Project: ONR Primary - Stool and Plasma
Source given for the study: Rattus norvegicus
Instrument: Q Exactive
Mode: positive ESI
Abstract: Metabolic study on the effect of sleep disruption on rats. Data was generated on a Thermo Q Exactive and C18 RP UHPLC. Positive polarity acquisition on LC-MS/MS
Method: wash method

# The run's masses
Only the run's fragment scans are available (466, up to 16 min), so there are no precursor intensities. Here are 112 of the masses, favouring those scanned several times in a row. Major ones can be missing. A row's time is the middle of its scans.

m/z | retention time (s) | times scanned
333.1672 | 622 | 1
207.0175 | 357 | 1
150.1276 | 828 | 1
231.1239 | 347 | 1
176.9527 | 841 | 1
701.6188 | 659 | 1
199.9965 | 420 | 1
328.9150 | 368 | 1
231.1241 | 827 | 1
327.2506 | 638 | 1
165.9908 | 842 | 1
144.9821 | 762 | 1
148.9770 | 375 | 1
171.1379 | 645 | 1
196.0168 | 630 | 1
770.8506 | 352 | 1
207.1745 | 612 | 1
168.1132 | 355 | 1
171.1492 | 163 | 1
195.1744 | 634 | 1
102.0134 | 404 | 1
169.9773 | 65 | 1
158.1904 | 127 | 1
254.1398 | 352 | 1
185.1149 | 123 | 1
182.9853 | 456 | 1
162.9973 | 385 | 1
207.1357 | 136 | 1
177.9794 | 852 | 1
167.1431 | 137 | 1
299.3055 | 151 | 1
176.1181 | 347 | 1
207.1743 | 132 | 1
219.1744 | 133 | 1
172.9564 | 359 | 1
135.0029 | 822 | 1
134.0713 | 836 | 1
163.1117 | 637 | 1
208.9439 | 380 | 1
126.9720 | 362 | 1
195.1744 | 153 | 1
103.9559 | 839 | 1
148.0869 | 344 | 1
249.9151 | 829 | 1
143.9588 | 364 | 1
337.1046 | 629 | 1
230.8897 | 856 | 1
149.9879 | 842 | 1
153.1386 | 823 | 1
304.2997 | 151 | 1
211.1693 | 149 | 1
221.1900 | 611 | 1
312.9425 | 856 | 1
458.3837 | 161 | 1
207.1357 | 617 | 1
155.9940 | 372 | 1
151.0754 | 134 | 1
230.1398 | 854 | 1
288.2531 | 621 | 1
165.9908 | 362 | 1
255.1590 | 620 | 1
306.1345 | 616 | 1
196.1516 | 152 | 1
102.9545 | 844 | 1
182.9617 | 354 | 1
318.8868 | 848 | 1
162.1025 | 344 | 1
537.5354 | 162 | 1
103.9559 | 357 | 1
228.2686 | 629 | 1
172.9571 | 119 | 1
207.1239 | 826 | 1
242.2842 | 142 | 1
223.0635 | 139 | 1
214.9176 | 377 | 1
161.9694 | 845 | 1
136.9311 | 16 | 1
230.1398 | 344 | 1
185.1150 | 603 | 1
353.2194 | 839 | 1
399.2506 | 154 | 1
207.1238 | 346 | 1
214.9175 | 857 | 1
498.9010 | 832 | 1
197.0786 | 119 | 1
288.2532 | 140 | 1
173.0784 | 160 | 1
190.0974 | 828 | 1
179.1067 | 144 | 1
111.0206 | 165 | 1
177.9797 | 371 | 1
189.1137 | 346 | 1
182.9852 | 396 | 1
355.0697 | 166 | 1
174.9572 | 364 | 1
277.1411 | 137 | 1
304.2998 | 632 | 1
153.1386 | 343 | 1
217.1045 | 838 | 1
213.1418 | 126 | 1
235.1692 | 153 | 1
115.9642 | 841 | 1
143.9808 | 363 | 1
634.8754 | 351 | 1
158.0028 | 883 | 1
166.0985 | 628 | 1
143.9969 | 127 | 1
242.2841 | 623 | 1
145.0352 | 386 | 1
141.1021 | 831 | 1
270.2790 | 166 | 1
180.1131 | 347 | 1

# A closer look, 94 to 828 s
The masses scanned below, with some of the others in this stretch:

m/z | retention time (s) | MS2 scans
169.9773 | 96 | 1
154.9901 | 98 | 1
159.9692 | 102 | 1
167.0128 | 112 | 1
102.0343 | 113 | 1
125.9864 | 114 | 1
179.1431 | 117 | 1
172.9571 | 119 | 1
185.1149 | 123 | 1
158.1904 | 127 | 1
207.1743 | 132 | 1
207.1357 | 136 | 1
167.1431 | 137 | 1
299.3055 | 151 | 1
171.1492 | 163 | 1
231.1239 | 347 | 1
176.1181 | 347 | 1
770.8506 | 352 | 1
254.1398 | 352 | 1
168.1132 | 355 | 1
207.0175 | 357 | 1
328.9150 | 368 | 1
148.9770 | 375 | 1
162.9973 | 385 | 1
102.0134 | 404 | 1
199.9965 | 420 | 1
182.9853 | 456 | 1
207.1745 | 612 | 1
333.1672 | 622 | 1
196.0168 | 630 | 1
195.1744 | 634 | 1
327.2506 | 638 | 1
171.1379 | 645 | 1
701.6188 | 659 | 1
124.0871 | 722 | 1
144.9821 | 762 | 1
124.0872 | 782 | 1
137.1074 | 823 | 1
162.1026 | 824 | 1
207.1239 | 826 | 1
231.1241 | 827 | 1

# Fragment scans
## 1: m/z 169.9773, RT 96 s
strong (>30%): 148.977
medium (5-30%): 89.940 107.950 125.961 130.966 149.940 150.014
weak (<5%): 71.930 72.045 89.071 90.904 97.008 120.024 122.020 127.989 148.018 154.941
Likely inorganic or metal-containing ion. Confidence 0.80.

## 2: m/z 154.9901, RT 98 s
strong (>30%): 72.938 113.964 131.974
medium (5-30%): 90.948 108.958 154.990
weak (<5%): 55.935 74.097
Likely inorganic or metal-containing ion. Confidence 0.80.

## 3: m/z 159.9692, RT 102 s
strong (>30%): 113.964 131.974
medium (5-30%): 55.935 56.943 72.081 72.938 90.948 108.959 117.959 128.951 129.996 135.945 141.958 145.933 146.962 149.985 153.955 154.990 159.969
Likely inorganic or metal-containing ion. Confidence 0.80.

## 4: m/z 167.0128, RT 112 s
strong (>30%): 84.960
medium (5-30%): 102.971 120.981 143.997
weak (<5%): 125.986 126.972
Likely inorganic or metal-containing ion. Confidence 0.80.

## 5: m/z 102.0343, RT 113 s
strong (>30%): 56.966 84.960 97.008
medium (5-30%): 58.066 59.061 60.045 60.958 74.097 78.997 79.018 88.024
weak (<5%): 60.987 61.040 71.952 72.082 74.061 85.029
No confident match or formula.

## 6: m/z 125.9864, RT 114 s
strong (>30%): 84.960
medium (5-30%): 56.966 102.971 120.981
Likely calcium adduct ion: CaC3H4NO2+. Confidence 0.65.

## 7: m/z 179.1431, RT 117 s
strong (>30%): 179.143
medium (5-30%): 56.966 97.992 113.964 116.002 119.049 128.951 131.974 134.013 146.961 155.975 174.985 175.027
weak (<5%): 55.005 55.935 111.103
Tentative composition C12H19O+. A better scan would help confirm this.

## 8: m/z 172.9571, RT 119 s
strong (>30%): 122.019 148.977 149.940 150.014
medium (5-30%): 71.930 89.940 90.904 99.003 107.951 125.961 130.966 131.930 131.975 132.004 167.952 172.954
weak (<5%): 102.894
Likely inorganic or metal-containing ion. Confidence 0.80.

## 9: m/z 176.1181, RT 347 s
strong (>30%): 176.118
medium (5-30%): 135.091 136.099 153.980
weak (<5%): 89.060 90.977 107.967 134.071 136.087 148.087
Tentative composition C10H14N3+. Confidence 0.61.
Annotated peaks: 176.118 = C10H14N3+ precursor; 148.087 = C8H10N3+ (C2H4 lost); 136.099 = C8H12N2+•; 136.087 = C7H10N3+ (C3H4 lost); 135.091 = C8H11N2+ (C2H3N lost); 134.071 = C7H8N3+ (C3H6 lost)

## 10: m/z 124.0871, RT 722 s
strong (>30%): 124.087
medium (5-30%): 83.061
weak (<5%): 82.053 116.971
Ion formula C6H10N3+; adduct and structure open. Confidence 1.00.
Annotated peaks: 124.087 = C6H10N3+ precursor; 83.061 = C4H7N2+ (C2H3N lost)

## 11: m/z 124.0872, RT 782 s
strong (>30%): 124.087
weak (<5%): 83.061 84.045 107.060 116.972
Ion formula C6H10N3+; adduct and structure open. Confidence 1.00. Likely class: Diazines.
Annotated peaks: 124.087 = C6H10N3+ precursor; 107.060 = C6H7N2+ (NH3 lost); 83.061 = C4H7N2+ (C2H3N lost)

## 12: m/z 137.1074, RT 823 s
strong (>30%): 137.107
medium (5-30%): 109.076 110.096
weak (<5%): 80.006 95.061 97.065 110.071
C8H13N2+; most likely C8H12N2 as [M+H]+. No structure assigned. Confidence 0.91.
Chance of each structure for C8H12N2 [M+H]+: 14% 2-Methyl-5-propylpyrazine, CCCc1cnc(C)cn1; 7% 2-methanimidoyl-N-methylcyclohex-2-en-1-imine, CN=C1CCCC=C1C=N; 4% N'-[(1E,3Z)-3-methylhexa-1,3,5-trienyl]methanimidamide, C=CC=C(C)C=CN=CN; 75% not listed
Annotated peaks: 137.107 = C8H13N2+ precursor; 110.096 = C7H12N+ (HCN lost); 109.076 = C6H9N2+ (C2H4 lost); 95.061 = C5H7N2+ (C3H6 lost)

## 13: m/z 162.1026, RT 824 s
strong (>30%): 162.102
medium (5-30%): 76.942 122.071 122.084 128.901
C9H12N3+; most likely C9H11N3 as [M+H]+. No structure assigned. Confidence 0.94.
Annotated peaks: 162.102 = C9H12N3+ precursor; 122.084 = C7H10N2+•; 122.071 = C6H8N3+ (C3H4 lost)

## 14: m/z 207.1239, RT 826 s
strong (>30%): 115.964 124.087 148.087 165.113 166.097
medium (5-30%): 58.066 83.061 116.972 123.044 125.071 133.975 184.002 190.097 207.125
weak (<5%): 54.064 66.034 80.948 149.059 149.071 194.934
Ion formula C10H15N4O+; adduct and structure open. Confidence 0.95.
Annotated peaks: 207.125 = C10H15N4O+ precursor; 190.097 = C10H12N3O+ (NH3 lost); 166.097 = C8H12N3O+ (C2H3N lost); 165.113 = C8H13N4+ (C2H2O lost); 149.071 = C8H9N2O+ (C2H6N2 lost); 148.087 = C8H10N3+ (C2H5NO lost); 125.071 = C6H9N2O+ (C4H6N2 lost); 124.087 = C6H10N3+ (C4H5NO lost); 83.061 = C4H7N2+; 58.066 = C3H8N+

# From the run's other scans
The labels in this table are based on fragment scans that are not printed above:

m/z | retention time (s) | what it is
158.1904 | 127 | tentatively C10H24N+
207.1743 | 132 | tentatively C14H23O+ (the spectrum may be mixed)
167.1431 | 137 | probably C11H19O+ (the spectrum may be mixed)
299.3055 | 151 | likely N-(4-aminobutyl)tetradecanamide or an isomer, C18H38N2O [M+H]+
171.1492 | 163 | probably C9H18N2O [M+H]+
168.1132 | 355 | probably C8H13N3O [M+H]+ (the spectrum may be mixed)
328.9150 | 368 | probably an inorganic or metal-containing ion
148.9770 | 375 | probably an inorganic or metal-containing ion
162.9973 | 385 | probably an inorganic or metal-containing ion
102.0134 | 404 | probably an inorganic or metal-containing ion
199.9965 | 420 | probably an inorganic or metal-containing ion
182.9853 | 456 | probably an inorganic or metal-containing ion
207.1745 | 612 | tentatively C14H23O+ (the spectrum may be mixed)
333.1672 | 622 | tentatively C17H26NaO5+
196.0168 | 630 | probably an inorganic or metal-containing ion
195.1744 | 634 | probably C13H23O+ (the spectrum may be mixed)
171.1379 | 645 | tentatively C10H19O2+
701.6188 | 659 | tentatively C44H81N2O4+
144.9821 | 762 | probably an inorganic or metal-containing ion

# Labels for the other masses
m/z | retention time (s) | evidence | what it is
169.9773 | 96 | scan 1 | probably an inorganic or metal-containing ion
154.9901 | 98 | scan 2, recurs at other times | probably an inorganic or metal-containing ion (perhaps background, or a peak's tail)
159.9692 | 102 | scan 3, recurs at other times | probably an inorganic or metal-containing ion (perhaps background, or a peak's tail)
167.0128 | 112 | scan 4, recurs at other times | probably an inorganic or metal-containing ion (perhaps background, or a peak's tail)
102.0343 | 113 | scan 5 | not assigned
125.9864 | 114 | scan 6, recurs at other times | probably a calcium adduct ion (perhaps background, or a peak's tail)
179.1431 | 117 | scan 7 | tentatively C12H19O+
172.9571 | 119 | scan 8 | probably an inorganic or metal-containing ion
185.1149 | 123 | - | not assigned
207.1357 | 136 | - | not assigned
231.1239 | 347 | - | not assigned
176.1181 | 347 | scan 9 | tentatively C10H14N3+
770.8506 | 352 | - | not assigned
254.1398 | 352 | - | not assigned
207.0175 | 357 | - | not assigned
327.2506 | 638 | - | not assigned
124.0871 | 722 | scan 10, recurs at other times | C6H10N3+ (perhaps background, or a peak's tail)
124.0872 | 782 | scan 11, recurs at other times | C6H10N3+ (perhaps background, or a peak's tail)
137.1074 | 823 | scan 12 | probably C8H12N2 [M+H]+
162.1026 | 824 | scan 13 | probably C9H11N3 [M+H]+
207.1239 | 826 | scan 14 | C10H15N4O+
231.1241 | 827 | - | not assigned